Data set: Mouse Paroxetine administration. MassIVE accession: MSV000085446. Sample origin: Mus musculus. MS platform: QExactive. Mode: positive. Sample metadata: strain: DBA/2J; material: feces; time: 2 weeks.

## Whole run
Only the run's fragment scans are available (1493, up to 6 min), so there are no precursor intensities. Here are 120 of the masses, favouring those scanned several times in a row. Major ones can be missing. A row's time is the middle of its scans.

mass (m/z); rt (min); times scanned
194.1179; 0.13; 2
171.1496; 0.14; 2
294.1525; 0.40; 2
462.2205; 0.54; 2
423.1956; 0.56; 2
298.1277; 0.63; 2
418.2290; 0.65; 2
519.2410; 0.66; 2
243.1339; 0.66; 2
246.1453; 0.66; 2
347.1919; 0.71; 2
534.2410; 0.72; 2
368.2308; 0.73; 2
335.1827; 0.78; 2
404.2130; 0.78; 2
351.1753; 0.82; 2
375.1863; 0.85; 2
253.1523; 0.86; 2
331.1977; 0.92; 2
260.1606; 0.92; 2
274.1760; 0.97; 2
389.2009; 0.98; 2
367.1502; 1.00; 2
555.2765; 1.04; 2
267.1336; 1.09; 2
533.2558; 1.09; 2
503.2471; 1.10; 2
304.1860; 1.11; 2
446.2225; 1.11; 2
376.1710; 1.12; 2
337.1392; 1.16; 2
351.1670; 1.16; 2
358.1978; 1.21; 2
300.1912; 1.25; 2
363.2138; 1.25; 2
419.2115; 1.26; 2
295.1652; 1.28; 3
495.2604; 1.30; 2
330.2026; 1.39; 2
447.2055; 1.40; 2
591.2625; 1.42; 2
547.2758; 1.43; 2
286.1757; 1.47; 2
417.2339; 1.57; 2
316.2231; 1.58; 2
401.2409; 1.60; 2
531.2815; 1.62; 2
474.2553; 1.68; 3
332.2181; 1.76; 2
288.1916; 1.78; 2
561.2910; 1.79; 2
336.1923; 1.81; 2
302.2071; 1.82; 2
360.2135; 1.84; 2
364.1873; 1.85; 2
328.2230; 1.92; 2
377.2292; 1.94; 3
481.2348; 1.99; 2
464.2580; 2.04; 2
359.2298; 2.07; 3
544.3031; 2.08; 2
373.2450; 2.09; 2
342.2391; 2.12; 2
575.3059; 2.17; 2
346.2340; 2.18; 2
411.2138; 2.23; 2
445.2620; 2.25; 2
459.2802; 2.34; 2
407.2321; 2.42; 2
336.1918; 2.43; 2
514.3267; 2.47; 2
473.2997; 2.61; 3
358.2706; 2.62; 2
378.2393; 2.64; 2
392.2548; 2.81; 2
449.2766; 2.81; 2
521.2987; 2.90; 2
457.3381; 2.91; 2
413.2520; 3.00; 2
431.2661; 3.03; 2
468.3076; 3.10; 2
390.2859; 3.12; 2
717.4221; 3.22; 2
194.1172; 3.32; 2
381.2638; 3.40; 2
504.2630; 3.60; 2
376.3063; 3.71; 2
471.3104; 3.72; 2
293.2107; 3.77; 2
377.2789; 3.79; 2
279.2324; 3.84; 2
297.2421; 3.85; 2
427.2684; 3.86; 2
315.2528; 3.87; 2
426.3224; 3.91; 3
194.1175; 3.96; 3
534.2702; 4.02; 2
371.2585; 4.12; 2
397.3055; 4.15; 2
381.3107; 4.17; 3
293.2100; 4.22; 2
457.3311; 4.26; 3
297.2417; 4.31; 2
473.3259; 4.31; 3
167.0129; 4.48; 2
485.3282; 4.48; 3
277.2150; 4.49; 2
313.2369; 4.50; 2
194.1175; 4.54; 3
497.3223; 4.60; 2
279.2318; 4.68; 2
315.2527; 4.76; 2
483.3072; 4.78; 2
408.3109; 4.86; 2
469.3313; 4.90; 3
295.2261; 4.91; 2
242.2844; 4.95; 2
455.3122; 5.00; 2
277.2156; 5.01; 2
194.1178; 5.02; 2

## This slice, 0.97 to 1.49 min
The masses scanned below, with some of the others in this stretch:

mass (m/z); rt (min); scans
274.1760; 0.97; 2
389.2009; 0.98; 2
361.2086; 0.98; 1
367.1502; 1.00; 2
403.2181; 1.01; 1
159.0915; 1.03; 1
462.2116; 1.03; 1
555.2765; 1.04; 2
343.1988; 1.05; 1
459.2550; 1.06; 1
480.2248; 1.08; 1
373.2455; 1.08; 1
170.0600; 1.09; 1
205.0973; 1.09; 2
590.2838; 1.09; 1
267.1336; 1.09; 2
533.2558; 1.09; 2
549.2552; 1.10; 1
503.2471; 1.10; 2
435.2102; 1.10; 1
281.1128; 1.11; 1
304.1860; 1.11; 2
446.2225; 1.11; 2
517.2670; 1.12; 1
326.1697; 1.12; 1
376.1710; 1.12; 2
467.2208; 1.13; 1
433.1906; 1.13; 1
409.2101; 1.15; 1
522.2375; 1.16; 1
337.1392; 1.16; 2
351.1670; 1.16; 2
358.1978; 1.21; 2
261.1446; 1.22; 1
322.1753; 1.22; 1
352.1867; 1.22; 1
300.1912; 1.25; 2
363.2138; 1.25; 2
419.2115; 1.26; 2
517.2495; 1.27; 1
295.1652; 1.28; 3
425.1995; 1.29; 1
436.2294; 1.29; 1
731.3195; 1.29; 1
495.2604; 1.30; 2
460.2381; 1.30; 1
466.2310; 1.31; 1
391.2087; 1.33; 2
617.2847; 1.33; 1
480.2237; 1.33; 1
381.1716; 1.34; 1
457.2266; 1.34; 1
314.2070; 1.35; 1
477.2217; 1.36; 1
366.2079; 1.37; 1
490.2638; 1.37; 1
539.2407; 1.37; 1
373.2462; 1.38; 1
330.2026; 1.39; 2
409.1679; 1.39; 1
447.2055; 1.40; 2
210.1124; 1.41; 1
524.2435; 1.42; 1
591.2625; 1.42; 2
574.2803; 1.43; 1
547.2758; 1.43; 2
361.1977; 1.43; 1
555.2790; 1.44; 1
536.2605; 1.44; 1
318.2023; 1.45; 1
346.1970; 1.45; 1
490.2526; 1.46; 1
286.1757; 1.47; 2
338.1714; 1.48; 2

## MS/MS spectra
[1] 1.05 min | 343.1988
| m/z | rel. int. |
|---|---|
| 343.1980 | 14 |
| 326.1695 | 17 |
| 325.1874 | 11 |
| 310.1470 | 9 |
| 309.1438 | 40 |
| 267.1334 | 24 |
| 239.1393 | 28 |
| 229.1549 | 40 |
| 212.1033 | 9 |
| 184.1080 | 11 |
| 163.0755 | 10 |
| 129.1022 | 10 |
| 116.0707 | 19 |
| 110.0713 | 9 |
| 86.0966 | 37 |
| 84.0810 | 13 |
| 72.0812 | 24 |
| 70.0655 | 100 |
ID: [M+H]+ of C15H26N4O5; a weak lead is Asn-Pro-Ile, CCC(C)C(NC(=O)C1CCCN1C(=O)C(N)CC(N)=O)C(=O)O or something close to it. Confidence 0.52.
Chance of each structure for C15H26N4O5 [M+H]+: 0.14 Asn-Pro-Ile, CCC(C)C(NC(=O)C1CCCN1C(=O)C(N)CC(N)=O)C(=O)O; 0.08 Asn-Pro-Leu, CC(C)CC(NC(=O)C1CCCN1C(=O)C(N)CC(N)=O)C(=O)O; 0.78 none of these
Peaks: m/z 70.0655 C4H8N+; m/z 72.0812 C4H10N+; m/z 84.0810 C5H10N+; m/z 86.0966 C5H12N+; m/z 110.0713 C5H8N3+; m/z 116.0707 C5H10NO2+; m/z 129.1022 C6H13N2O+; m/z 163.0755 C10H11O2+; m/z 184.1080 C8H14N3O2+; m/z 212.1033 C9H14N3O3+; m/z 229.1549 C11H21N2O3+; m/z 239.1393 C12H19N2O3+; m/z 267.1334 C13H19N2O4+ loss of C2H8N2O; m/z 325.1874 C15H25N4O4+ loss of H2O; m/z 326.1695 C15H24N3O5+ loss of NH3; m/z 343.1980 C15H27N4O5+ (precursor)

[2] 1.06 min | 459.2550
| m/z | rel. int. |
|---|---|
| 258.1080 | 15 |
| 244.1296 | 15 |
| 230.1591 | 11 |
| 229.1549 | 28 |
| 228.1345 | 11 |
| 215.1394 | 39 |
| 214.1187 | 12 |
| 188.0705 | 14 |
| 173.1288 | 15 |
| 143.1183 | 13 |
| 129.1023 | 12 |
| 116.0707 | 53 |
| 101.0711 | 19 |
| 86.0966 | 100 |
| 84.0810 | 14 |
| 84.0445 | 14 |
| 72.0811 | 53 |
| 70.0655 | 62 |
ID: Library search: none. No confident formula. Small ions: 143.1183 C7H15N2O+, 116.0707 C5H10NO2+, 101.0711 C4H9N2O+, 86.0966 C5H12N+, 84.0810 C5H10N+, 84.0445 C4H6NO+, 72.0811 C4H10N+, 70.0655 C4H8N+. Possible markers: 86.0966 (leucine or isoleucine immonium), 70.0655 (proline immonium).

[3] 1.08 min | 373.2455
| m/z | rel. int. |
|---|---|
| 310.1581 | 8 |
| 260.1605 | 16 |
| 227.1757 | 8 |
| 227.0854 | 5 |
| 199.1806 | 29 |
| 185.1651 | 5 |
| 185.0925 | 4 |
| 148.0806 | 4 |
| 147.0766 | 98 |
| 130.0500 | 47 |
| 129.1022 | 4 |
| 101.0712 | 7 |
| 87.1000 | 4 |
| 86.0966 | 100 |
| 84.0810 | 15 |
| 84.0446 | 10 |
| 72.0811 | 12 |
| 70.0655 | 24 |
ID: [M+H]+ of C17H32N4O5; a weak lead is Ile-Ile-Gln, CCC(C)C(N)C(=O)NC(C(=O)NC(CCC(N)=O)C(=O)O)C(C)CC or something close to it. Confidence 0.52.
Chance of each structure for C17H32N4O5 [M+H]+: 0.12 Ile-Ile-Gln, CCC(C)C(N)C(=O)NC(C(=O)NC(CCC(N)=O)C(=O)O)C(C)CC; 0.04 Ile-Leu-Gln, CCC(C)C(N)C(=O)NC(CC(C)C)C(=O)NC(CCC(N)=O)C(=O)O; 0.03 Leu-Leu-Gln, CC(C)CC(N)C(=O)NC(CC(C)C)C(=O)NC(CCC(N)=O)C(=O)O; 0.81 none of these
Peaks: m/z 70.0655 C4H8N+; m/z 72.0811 C4H10N+; m/z 84.0446 C4H6NO+; m/z 84.0810 C5H10N+; m/z 86.0966 C5H12N+; m/z 101.0712 C4H9N2O+; m/z 129.1022 C6H13N2O+; m/z 130.0500 C5H8NO3+; m/z 147.0766 C5H11N2O3+; m/z 185.0925 C8H13N2O3+; m/z 185.1651 C10H21N2O+; m/z 199.1806 C11H23N2O+; m/z 227.1757 C12H23N2O2+; m/z 260.1605 C11H22N3O4+

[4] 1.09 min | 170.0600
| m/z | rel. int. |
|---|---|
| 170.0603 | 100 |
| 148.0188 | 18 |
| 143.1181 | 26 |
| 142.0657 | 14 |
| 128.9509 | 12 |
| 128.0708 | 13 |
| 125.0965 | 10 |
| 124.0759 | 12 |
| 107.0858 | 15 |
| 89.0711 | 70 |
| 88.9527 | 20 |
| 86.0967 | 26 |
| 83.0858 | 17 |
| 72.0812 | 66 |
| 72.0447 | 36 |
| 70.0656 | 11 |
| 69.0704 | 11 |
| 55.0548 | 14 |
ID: Ion formula C11H8NO+; adduct and structure open. Another ion of the same compound would help confirm this. Much of the strong signal is not assigned to this ion.

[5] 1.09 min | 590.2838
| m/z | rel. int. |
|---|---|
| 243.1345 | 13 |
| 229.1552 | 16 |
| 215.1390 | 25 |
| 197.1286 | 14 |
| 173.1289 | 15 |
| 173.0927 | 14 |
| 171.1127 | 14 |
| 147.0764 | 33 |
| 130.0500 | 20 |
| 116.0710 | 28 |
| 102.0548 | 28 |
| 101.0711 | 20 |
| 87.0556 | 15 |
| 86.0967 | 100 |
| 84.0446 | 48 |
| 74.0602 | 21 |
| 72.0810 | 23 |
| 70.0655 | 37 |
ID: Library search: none. No confident formula. Small ions: 147.0764 C5H11N2O3+, 130.0500 C5H8NO3+, 116.0710 C5H10NO2+, 102.0548 C4H8NO2+, 101.0711 C4H9N2O+, 87.0556 C3H7N2O+, 86.0967 C5H12N+, 84.0446 C4H6NO+, 74.0602 C3H8NO+, 72.0810 C4H10N+, 70.0655 C4H8N+. Possible markers: 86.0967 (leucine or isoleucine immonium), 84.0446 (glutamate or glutamine fragment), 70.0655 (proline immonium).

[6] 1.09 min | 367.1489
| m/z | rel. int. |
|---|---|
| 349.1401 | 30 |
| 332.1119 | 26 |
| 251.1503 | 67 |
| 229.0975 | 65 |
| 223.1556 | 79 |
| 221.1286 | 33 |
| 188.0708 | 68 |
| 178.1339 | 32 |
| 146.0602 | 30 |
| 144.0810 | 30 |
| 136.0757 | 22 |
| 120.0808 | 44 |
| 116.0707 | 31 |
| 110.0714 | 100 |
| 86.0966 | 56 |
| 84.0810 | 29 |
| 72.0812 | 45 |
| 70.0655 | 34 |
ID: Likely formula C17H22N2O7 ([M+H]+, ion C17H23N2O7+). Confidence 0.90.
Chance of each structure for C17H22N2O7 [M+H]+: 0.10 Tryptophan 2-C-mannoside, NC(Cc1c(C2OC(CO)C(O)C(O)C2O)[nH]c2ccccc12)C(=O)O; 0.90 none of these
Peaks: m/z 70.0655 C4H8N+; m/z 72.0812 C4H10N+; m/z 84.0810 C5H10N+; m/z 86.0966 C5H12N+; m/z 116.0707 C5H10NO2+; m/z 136.0757 C8H10NO+; m/z 144.0810 C10H10N+; m/z 146.0602 C9H8NO+; m/z 188.0708 C11H10NO2+; m/z 221.1286 C12H17N2O2+; m/z 223.1556 C13H21NO2+•; m/z 229.0975 C13H13N2O2+; m/z 332.1119 C17H18NO6+ loss of H2O + NH3; m/z 349.1401 C17H21N2O6+ loss of H2O

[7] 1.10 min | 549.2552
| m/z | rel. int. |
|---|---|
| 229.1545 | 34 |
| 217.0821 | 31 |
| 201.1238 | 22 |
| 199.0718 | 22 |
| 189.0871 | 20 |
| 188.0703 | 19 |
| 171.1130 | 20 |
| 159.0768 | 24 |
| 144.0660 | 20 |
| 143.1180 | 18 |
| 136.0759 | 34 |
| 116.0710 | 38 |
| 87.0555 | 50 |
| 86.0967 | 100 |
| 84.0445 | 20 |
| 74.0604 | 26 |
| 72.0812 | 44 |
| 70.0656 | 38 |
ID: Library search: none. No confident formula. Small ions: 144.0660 C6H10NO3+, 116.0710 C5H10NO2+, 87.0555 C3H7N2O+, 86.0967 C5H12N+, 84.0445 C4H6NO+, 74.0604 C3H8NO+, 72.0812 C4H10N+, 70.0656 C4H8N+. Possible markers: 86.0967 (leucine or isoleucine immonium), 84.0445 (glutamate or glutamine fragment), 70.0656 (proline immonium).

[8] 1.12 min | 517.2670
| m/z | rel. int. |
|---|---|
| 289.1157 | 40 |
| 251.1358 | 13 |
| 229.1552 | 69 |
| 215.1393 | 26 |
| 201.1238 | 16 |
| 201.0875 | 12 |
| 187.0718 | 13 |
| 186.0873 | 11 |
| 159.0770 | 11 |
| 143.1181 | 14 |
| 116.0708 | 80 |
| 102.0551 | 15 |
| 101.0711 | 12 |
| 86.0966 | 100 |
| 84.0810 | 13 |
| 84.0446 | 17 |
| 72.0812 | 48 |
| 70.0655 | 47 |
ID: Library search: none. No confident formula. Small ions: 116.0708 C5H10NO2+, 102.0551 C4H8NO2+, 101.0711 C4H9N2O+, 86.0966 C5H12N+, 84.0810 C5H10N+, 84.0446 C4H6NO+, 72.0812 C4H10N+, 70.0655 C4H8N+. Possible markers: 86.0966 (leucine or isoleucine immonium), 84.0446 (glutamate or glutamine fragment), 70.0655 (proline immonium).

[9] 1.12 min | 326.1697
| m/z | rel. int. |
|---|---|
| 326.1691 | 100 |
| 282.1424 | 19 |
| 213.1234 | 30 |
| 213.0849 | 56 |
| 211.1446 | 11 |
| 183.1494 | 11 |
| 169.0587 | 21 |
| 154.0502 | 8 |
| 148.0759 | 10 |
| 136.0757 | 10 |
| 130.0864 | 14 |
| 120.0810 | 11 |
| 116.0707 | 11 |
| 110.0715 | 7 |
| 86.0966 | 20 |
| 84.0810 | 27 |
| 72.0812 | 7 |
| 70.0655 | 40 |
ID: Appears at about the same time as scan 1, and together they fit one molecule, C15H26N4O5, as [M+H]+ there and [M+H-NH3]+ here. Going by this scan only: Likely formula C13H25N3O5 ([M+Na]+, ion C13H25N3NaO5+). Confidence 0.74.
Peaks: m/z 70.0655 C4H8N+; m/z 72.0812 C4H10N+; m/z 84.0810 C5H10N+; m/z 86.0966 C5H12N+; m/z 110.0715 C5H8N3+; m/z 116.0707 C5H10NO2+; m/z 130.0864 C6H12NO2+; m/z 136.0757 C8H10NO+; m/z 148.0759 C9H10NO+; m/z 154.0502 C7H8NO3+; m/z 169.0587 C5H10N2NaO3+; m/z 183.1494 C10H19N2O+; m/z 211.1446 C11H19N2O2+; m/z 213.0849 C7H14N2NaO4+; m/z 213.1234 C10H17N2O3+; m/z 282.1424 C11H21N3NaO4+ loss of C2H4O; m/z 326.1691 C13H25N3NaO5+ (precursor)

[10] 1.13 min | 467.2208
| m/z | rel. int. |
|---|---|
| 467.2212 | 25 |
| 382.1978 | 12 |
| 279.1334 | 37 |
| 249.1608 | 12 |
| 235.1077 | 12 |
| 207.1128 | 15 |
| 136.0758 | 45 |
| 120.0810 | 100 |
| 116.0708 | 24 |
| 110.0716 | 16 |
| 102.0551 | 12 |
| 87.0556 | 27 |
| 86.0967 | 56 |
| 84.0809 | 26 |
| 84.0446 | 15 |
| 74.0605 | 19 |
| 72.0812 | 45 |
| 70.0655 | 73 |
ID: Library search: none. Ranked ion formulas (unconfirmed): C23H35N2O6S+, score 0.19. Small ions: 116.0708 C5H10NO2+, 102.0551 C4H8NO2+, 87.0556 C3H7N2O+, 86.0967 C5H12N+, 84.0809 C5H10N+, 84.0446 C4H6NO+, 74.0605 C3H8NO+, 72.0812 C4H10N+, 70.0655 C4H8N+. Possible markers: 86.0967 (leucine or isoleucine immonium), 84.0809 (lysine or pipecolate immonium), 84.0446 (glutamate or glutamine fragment).

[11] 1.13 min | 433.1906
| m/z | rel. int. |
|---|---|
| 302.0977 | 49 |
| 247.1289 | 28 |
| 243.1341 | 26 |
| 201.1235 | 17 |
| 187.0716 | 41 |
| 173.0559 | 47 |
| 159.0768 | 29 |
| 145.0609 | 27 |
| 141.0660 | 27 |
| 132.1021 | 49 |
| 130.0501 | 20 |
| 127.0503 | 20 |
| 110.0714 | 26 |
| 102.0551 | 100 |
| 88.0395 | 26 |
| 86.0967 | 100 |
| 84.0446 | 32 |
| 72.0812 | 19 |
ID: Likely formula C17H28N4O9 ([M+H]+, ion C17H29N4O9+). This scan alone may not settle the call. Confidence 0.76.
Peaks: m/z 72.0812 C4H10N+; m/z 84.0446 C4H6NO+; m/z 86.0967 C5H12N+; m/z 88.0395 C3H6NO2+; m/z 102.0551 C4H8NO2+; m/z 110.0714 C5H8N3+; m/z 127.0503 C5H7N2O2+; m/z 130.0501 C5H8NO3+; m/z 132.1021 C6H14NO2+; m/z 141.0660 C6H9N2O2+; m/z 145.0609 C5H9N2O3+; m/z 159.0768 C6H11N2O3+; m/z 173.0559 C6H9N2O4+; m/z 187.0716 C7H11N2O4+; m/z 201.1235 C9H17N2O3+; m/z 243.1341 C11H19N2O4+; m/z 247.1289 C10H19N2O5+; m/z 302.0977 C11H16N3O7+

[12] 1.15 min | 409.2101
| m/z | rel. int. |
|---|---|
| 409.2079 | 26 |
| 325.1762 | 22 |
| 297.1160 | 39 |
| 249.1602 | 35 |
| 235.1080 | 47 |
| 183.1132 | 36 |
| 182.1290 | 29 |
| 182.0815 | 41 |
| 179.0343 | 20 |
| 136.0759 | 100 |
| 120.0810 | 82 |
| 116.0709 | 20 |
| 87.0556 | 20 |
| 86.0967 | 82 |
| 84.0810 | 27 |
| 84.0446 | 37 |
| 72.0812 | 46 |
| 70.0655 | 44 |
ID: Likely formula C19H28N4O6 ([M+H]+, ion C19H29N4O6+). This scan alone may not settle the call. Confidence 0.71.
Peaks: m/z 70.0655 C4H8N+; m/z 72.0812 C4H10N+; m/z 84.0446 C4H6NO+; m/z 84.0810 C5H10N+; m/z 86.0967 C5H12N+; m/z 87.0556 C3H7N2O+; m/z 116.0709 C5H10NO2+; m/z 136.0759 C8H10NO+; m/z 179.0343 C9H7O4+; m/z 182.0815 C9H12NO3+; m/z 182.1290 C9H16N3O+; m/z 183.1132 C9H15N2O2+; m/z 235.1080 C12H15N2O3+; m/z 249.1602 C14H21N2O2+; m/z 325.1762 C16H25N2O5+ loss of C3H4N2O; m/z 409.2079 C19H29N4O6+ (precursor)

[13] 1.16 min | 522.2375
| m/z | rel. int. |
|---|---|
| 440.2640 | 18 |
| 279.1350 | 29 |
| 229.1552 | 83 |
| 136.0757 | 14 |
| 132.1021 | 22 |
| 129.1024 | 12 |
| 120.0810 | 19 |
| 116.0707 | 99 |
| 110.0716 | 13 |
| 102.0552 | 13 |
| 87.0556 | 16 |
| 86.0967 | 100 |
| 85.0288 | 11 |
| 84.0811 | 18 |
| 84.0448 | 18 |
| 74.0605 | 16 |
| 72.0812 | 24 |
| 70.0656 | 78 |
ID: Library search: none. No confident formula. Small ions: 116.0707 C5H10NO2+, 102.0552 C4H8NO2+, 87.0556 C3H7N2O+, 86.0967 C5H12N+, 85.0288 C4H5O2+, 84.0811 C5H10N+, 84.0448 C4H6NO+, 74.0605 C3H8NO+, 72.0812 C4H10N+, 70.0656 C4H8N+. Possible markers: 86.0967 (leucine or isoleucine immonium), 84.0811 (lysine or pipecolate immonium), 84.0448 (glutamate or glutamine fragment).

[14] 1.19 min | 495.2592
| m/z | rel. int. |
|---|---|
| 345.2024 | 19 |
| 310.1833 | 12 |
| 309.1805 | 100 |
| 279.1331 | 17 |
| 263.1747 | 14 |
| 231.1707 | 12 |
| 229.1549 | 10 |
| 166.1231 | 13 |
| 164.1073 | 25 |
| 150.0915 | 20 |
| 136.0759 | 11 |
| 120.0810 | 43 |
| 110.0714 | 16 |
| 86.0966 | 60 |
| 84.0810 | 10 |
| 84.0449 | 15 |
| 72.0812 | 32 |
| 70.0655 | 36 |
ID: Tentative composition C22H35N6O7+. This scan alone may not settle the call. Confidence 0.66.
Peaks: m/z 70.0655 C4H8N+; m/z 72.0812 C4H10N+; m/z 84.0449 C4H6NO+; m/z 84.0810 C5H10N+; m/z 86.0966 C5H12N+; m/z 110.0714 C5H8N3+; m/z 136.0759 C8H10NO+; m/z 150.0915 C9H12NO+; m/z 164.1073 C10H14NO+; m/z 166.1231 C10H16NO+; m/z 229.1549 C11H21N2O3+; m/z 231.1707 C11H23N2O3+; m/z 263.1747 C15H23N2O2+; m/z 309.1805 C16H25N2O4+

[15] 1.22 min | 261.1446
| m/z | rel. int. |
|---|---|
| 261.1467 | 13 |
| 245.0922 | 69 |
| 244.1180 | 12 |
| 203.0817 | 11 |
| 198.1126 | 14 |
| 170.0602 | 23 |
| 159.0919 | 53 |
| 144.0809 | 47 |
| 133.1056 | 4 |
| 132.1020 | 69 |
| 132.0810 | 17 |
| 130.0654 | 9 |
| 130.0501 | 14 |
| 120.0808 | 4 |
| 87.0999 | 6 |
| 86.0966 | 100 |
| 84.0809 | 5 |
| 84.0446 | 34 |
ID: [M+H]+ of C11H20N2O5; a weak lead is gamma-Glutamylleucine, CC(C)CC(NC(=O)CCC(N)C(=O)O)C(=O)O or something close to it. Confidence 0.52. Likely class: Carboxylic acids and derivatives.
Peaks: m/z 84.0446 C4H6NO+; m/z 84.0809 C5H10N+; m/z 86.0966 C5H12N+; m/z 130.0501 C5H8NO3+; m/z 130.0654 C9H8N+; m/z 132.0810 C9H10N+; m/z 132.1020 C6H14NO2+; m/z 144.0809 C10H10N+; m/z 159.0919 C10H11N2+; m/z 198.1126 C10H16NO3+ loss of CH5NO2; m/z 244.1180 C11H18NO5+ loss of NH3; m/z 261.1467 C11H21N2O5+ (precursor)

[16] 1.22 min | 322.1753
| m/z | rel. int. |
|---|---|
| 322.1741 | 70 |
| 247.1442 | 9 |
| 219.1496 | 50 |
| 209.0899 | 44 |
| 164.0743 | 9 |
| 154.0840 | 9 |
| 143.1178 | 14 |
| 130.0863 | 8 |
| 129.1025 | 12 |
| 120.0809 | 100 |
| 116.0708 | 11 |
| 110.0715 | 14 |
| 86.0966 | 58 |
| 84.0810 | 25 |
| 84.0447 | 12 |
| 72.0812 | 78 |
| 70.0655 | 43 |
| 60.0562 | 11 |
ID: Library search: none. Ranked ion formulas (unconfirmed): C16H24N3O4+, score 0.51. Under C16H24N3O4+: fragments: 247.1442 C14H19N2O2+, 219.1496 C13H19N2O+, 143.1178 C7H15N2O+, 130.0863 C6H12NO2+, 129.1025 C6H13N2O+, 116.0708 C5H10NO2+, 110.0715 C5H8N3+, 86.0966 C5H12N+, 84.0810 C5H10N+, 84.0447 C4H6NO+, 72.0812 C4H10N+, 70.0655 C4H8N+.

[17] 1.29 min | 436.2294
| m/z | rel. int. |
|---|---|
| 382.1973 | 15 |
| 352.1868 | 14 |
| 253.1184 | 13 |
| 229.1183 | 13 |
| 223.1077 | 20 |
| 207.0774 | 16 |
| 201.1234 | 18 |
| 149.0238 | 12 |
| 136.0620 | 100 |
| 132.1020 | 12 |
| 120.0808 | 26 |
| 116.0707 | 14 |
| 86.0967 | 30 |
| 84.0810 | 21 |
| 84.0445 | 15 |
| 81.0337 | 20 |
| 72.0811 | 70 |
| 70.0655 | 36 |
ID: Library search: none. No confident formula. Mass differences fit 3 H2O to 382.1973. Small ions: 116.0707 C5H10NO2+, 86.0967 C5H12N+, 84.0810 C5H10N+, 84.0445 C4H6NO+, 81.0337 C5H5O+, 72.0811 C4H10N+, 70.0655 C4H8N+. Possible markers: 86.0967 (leucine or isoleucine immonium), 84.0810 (lysine or pipecolate immonium), 70.0655 (proline immonium).

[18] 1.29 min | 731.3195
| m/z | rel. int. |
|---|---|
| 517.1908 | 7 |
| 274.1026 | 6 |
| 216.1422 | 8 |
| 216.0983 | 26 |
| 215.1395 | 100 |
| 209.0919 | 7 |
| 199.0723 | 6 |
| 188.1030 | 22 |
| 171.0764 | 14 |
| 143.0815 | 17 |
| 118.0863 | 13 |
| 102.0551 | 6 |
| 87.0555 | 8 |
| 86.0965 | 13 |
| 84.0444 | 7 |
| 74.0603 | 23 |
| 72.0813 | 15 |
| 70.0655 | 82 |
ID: Likely formula C29H46N8O14 ([M+H]+, ion C29H47N8O14+). Confidence 0.78.
Peaks: m/z 70.0655 C4H8N+; m/z 72.0813 C4H10N+; m/z 74.0603 C3H8NO+; m/z 84.0444 C4H6NO+; m/z 86.0965 C5H12N+; m/z 87.0555 C3H7N2O+; m/z 102.0551 C4H8NO2+; m/z 118.0863 C5H12NO2+; m/z 143.0815 C6H11N2O2+; m/z 171.0764 C7H11N2O3+; m/z 188.1030 C7H14N3O3+; m/z 209.0919 C10H13N2O3+; m/z 215.1395 C10H19N2O3+; m/z 274.1026 C10H16N3O6+

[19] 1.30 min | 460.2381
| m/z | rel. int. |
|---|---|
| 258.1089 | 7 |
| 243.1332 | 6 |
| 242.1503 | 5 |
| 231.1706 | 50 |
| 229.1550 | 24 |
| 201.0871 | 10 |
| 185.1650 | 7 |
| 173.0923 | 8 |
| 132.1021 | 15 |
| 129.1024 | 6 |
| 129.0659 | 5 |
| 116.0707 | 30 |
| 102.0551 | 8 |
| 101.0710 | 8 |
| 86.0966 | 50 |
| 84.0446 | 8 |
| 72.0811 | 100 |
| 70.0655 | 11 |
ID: Likely formula C19H33N5O8 ([M+H]+, ion C19H34N5O8+). This scan alone may not settle the call. Confidence 0.77.
Peaks: m/z 70.0655 C4H8N+; m/z 72.0811 C4H10N+; m/z 84.0446 C4H6NO+; m/z 86.0966 C5H12N+; m/z 101.0710 C4H9N2O+; m/z 102.0551 C4H8NO2+; m/z 116.0707 C5H10NO2+; m/z 129.0659 C5H9N2O2+; m/z 129.1024 C6H13N2O+; m/z 132.1021 C6H14NO2+; m/z 173.0923 C7H13N2O3+; m/z 185.1650 C10H21N2O+; m/z 201.0871 C8H13N2O4+; m/z 229.1550 C11H21N2O3+; m/z 231.1706 C11H23N2O3+; m/z 242.1503 C11H20N3O3+; m/z 243.1332 C11H19N2O4+; m/z 258.1089 C10H16N3O5+

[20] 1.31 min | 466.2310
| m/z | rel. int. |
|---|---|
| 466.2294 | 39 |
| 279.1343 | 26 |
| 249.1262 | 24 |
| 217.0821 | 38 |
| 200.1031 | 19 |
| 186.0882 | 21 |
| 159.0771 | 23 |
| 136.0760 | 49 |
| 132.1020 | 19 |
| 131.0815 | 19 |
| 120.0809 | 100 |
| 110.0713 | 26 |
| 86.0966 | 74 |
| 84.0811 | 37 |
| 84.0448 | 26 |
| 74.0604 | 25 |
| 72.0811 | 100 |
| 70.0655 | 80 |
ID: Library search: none. No confident formula. Small ions: 131.0815 C5H11N2O2+, 86.0966 C5H12N+, 84.0811 C5H10N+, 84.0448 C4H6NO+, 74.0604 C3H8NO+, 72.0811 C4H10N+, 70.0655 C4H8N+. Possible markers: 86.0966 (leucine or isoleucine immonium), 84.0811 (lysine or pipecolate immonium), 84.0448 (glutamate or glutamine fragment).

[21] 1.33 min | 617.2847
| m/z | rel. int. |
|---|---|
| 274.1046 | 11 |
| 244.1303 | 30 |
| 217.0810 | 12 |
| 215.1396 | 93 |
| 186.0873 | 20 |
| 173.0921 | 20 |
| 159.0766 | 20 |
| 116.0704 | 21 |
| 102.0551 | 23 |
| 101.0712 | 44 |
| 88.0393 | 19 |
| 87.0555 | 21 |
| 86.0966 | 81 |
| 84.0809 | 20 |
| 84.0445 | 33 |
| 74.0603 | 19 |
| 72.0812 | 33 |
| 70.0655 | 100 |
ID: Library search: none. No confident formula. Small ions: 173.0921 C7H13N2O3+, 159.0766 C6H11N2O3+, 116.0704 C5H10NO2+, 102.0551 C4H8NO2+, 101.0712 C4H9N2O+, 88.0393 C3H6NO2+, 87.0555 C3H7N2O+, 86.0966 C5H12N+, 84.0809 C5H10N+, 84.0445 C4H6NO+, 74.0603 C3H8NO+, 72.0812 C4H10N+, 70.0655 C4H8N+. Possible markers: 86.0966 (leucine or isoleucine immonium), 84.0809 (lysine or pipecolate immonium), 84.0445 (glutamate or glutamine fragment).

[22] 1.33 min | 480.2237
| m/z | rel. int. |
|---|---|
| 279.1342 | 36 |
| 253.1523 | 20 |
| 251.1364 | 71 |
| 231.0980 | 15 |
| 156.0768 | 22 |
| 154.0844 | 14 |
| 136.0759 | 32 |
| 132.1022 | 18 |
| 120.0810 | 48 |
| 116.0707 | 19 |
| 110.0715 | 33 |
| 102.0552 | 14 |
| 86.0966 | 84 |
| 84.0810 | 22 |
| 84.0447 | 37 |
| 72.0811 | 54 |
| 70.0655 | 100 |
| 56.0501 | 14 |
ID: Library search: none. No confident formula. Small ions: 116.0707 C5H10NO2+, 102.0552 C4H8NO2+, 86.0966 C5H12N+, 84.0810 C5H10N+, 84.0447 C4H6NO+, 72.0811 C4H10N+, 70.0655 C4H8N+, 56.0501 C3H6N+. Possible markers: 86.0966 (leucine or isoleucine immonium), 84.0810 (lysine or pipecolate immonium), 84.0447 (glutamate or glutamine fragment).

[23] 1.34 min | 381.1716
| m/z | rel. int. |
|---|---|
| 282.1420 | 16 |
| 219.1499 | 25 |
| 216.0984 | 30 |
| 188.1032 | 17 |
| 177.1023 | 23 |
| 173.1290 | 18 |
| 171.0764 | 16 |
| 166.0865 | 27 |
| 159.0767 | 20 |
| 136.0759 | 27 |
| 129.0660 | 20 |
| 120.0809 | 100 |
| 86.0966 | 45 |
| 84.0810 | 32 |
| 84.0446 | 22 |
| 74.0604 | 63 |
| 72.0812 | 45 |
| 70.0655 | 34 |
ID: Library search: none. No confident formula. Small ions: 171.0764 C7H11N2O3+, 159.0767 C6H11N2O3+, 129.0660 C5H9N2O2+, 86.0966 C5H12N+, 84.0810 C5H10N+, 84.0446 C4H6NO+, 74.0604 C3H8NO+, 72.0812 C4H10N+, 70.0655 C4H8N+. Possible markers: 86.0966 (leucine or isoleucine immonium), 84.0810 (lysine or pipecolate immonium), 84.0446 (glutamate or glutamine fragment).

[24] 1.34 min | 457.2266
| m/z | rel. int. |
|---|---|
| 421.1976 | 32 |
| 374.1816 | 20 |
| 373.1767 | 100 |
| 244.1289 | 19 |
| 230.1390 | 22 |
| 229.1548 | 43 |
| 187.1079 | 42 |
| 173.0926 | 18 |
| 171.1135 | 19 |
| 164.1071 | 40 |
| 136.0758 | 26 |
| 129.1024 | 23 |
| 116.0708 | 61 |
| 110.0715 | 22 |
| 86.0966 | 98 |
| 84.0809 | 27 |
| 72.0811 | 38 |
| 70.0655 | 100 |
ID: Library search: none. No confident formula. Small ions: 116.0708 C5H10NO2+, 86.0966 C5H12N+, 84.0809 C5H10N+, 72.0811 C4H10N+, 70.0655 C4H8N+. Possible markers: 86.0966 (leucine or isoleucine immonium), 84.0809 (lysine or pipecolate immonium), 70.0655 (proline immonium).

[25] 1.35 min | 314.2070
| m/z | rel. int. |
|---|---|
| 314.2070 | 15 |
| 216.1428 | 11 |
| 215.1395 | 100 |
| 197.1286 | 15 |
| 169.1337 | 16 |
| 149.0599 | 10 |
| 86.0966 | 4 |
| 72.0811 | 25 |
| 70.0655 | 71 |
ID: [M+H]+ of C15H27N3O4; a weak lead is Val-Pro-Val, CC(C)C(N)C(=O)N1CCCC1C(=O)NC(C(=O)O)C(C)C or something close to it. Confidence 0.56.
Peaks: m/z 70.0655 C4H8N+; m/z 72.0811 C4H10N+; m/z 86.0966 C5H12N+; m/z 149.0599 C9H9O2+; m/z 169.1337 C9H17N2O+; m/z 197.1286 C10H17N2O2+; m/z 215.1395 C10H19N2O3+ loss of C5H9NO; m/z 314.2070 C15H28N3O4+ (precursor)

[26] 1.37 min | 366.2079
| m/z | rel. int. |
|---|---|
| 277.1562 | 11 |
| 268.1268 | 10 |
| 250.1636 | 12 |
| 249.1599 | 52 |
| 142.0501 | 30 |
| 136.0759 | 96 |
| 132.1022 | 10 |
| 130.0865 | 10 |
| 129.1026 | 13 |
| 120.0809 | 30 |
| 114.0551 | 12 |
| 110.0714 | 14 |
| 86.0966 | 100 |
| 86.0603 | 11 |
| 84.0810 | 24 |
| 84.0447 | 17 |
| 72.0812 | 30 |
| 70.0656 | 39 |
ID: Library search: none. No confident formula. Small ions: 142.0501 C6H8NO3+, 129.1026 C6H13N2O+, 114.0551 C5H8NO2+, 86.0966 C5H12N+, 86.0603 C4H8NO+, 84.0810 C5H10N+, 84.0447 C4H6NO+, 72.0812 C4H10N+, 70.0656 C4H8N+. Possible markers: 86.0966 (leucine or isoleucine immonium), 84.0810 (lysine or pipecolate immonium), 84.0447 (glutamate or glutamine fragment).

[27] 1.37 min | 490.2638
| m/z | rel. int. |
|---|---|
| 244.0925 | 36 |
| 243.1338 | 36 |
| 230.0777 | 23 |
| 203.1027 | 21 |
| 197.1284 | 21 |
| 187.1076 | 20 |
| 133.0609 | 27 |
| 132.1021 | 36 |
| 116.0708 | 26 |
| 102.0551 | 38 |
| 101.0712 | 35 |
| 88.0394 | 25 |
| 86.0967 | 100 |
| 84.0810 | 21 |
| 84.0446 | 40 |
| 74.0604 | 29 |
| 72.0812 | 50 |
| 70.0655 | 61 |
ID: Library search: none. No confident formula. Small ions: 116.0708 C5H10NO2+, 102.0551 C4H8NO2+, 101.0712 C4H9N2O+, 88.0394 C3H6NO2+, 86.0967 C5H12N+, 84.0810 C5H10N+, 84.0446 C4H6NO+, 74.0604 C3H8NO+, 72.0812 C4H10N+, 70.0655 C4H8N+. Possible markers: 86.0967 (leucine or isoleucine immonium), 84.0810 (lysine or pipecolate immonium), 84.0446 (glutamate or glutamine fragment).

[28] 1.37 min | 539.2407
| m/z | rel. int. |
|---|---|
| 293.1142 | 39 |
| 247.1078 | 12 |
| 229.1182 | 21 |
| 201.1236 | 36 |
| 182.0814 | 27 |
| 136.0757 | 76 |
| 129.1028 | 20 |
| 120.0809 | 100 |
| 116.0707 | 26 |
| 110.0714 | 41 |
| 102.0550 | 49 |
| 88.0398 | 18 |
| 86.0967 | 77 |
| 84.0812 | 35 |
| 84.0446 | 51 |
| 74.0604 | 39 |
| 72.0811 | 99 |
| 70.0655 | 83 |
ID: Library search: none. No confident formula. Small ions: 129.1028 C6H13N2O+, 116.0707 C5H10NO2+, 102.0550 C4H8NO2+, 88.0398 C3H6NO2+, 86.0967 C5H12N+, 84.0812 C5H10N+, 84.0446 C4H6NO+, 74.0604 C3H8NO+, 72.0811 C4H10N+, 70.0655 C4H8N+. Possible markers: 86.0967 (leucine or isoleucine immonium), 84.0812 (lysine or pipecolate immonium), 84.0446 (glutamate or glutamine fragment).

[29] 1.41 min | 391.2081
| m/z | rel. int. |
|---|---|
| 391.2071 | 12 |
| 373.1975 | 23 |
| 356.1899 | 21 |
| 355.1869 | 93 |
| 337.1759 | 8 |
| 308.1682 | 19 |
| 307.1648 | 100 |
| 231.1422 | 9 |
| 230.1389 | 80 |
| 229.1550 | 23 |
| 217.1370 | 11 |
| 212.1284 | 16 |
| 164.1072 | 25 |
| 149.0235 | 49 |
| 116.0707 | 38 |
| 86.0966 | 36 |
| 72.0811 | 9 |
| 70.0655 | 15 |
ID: Tentative composition C17H31N2O8+. The call may need more than this one scan. Confidence 0.65.
Peaks: m/z 70.0655 C4H8N+; m/z 72.0811 C4H10N+; m/z 86.0966 C5H12N+; m/z 116.0707 C5H10NO2+; m/z 149.0235 C8H5O3+; m/z 164.1072 C10H14NO+; m/z 212.1284 C11H18NO3+; m/z 229.1550 C11H21N2O3+; m/z 230.1389 C11H20NO4+; m/z 307.1648 C16H23N2O4+; m/z 337.1759 C17H25N2O5+ loss of 3 H2O; m/z 355.1869 C17H27N2O6+ loss of 2 H2O; m/z 373.1975 C17H29N2O7+ loss of H2O; m/z 391.2071 C17H31N2O8+ (precursor)

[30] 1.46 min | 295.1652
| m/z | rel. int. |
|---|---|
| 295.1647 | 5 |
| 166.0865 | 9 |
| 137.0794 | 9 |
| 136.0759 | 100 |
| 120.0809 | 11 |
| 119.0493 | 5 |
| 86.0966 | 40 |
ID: Likely Ile-Tyr, CCC(C)C(N)C(=O)NC(Cc1ccc(O)cc1)C(=O)O or a close isomer (C15H22N2O4, [M+H]+). Confidence 0.74. Likely class: Carboxylic acids and derivatives.
Peaks: m/z 86.0966 C5H12N+; m/z 119.0493 C8H7O+; m/z 136.0759 C8H10NO+; m/z 166.0865 C9H12NO2+; m/z 295.1647 C15H23N2O4+ (precursor)

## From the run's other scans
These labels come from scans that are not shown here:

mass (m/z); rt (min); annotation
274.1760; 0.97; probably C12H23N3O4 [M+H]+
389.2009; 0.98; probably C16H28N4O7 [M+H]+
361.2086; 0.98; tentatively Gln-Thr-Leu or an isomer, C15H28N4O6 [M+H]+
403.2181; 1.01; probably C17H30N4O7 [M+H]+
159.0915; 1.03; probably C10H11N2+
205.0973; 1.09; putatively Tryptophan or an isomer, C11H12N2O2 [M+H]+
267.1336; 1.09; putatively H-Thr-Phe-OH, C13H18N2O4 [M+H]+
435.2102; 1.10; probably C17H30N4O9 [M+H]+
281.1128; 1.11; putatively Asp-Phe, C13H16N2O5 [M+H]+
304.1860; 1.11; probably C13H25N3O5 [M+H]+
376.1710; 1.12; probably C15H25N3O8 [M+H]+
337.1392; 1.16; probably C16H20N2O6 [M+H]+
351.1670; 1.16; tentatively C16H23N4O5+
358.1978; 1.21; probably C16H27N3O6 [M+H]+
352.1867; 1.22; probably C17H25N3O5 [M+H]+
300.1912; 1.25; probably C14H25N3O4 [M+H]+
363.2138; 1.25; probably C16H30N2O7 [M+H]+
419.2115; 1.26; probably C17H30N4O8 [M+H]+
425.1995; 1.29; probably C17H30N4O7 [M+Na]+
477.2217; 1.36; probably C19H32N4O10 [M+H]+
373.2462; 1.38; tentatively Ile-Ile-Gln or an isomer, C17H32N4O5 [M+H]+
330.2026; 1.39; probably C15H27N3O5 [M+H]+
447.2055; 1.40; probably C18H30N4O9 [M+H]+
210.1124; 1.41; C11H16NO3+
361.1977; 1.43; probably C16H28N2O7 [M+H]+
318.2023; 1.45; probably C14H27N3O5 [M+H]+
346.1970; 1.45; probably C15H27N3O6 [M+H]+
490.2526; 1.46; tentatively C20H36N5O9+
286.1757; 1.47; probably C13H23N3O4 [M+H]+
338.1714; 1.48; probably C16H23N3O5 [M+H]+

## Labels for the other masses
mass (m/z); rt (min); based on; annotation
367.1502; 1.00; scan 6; probably C17H22N2O7 [M+H]+
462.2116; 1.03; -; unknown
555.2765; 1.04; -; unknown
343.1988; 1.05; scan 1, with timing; tentatively Asn-Pro-Ile or an isomer, C15H26N4O5 [M+H]+, though it may just be [M+H-H2O]+ of the molecule that gives 361.2086 (tentatively Gln-Thr-Leu or an isomer)
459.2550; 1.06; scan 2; unknown
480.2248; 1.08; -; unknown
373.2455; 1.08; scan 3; tentatively Ile-Ile-Gln or an isomer, C17H32N4O5 [M+H]+
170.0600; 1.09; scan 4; probably C11H8NO+ (the spectrum may be mixed)
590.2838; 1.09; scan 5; unknown
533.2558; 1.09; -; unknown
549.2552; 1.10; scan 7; unknown
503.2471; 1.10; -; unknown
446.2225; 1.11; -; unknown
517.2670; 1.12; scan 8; unknown
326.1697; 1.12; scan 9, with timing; probably C13H25N3O5 [M+Na]+, though it may just be [M+H-NH3]+ of the molecule that gives 343.1988 (tentatively Asn-Pro-Ile or an isomer)
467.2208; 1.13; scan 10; unknown
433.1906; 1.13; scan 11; probably C17H28N4O9 [M+H]+
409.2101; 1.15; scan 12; probably C19H28N4O6 [M+H]+
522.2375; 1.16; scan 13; unknown
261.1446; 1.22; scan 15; tentatively gamma-Glutamylleucine or an isomer, C11H20N2O5 [M+H]+
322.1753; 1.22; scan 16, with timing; probably [M+Na]+ of the molecule that gives 300.1912 (C14H25N3O4)
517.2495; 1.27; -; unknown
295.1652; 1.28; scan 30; likely Ile-Tyr or an isomer, C15H22N2O4 [M+H]+
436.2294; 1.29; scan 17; unknown
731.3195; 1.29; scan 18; probably C29H46N8O14 [M+H]+
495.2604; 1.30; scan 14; tentatively C22H35N6O7+
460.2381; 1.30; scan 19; probably C19H33N5O8 [M+H]+
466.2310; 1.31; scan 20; unknown
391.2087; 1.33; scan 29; tentatively C17H31N2O8+
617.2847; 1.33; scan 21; unknown
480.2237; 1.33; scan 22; unknown
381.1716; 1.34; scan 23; unknown
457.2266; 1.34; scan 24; unknown
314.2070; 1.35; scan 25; tentatively Val-Pro-Val or an isomer, C15H27N3O4 [M+H]+
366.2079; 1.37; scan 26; unknown
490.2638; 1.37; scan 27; unknown
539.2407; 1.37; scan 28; unknown
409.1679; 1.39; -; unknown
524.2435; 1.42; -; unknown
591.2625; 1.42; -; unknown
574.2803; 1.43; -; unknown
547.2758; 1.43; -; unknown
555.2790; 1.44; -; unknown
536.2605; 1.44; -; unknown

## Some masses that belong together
- At 1.25 min, 2 masses probably come from one molecule, C14H25N3O4: 300.1912 [M+H]+ and 322.1753 [M+Na]+.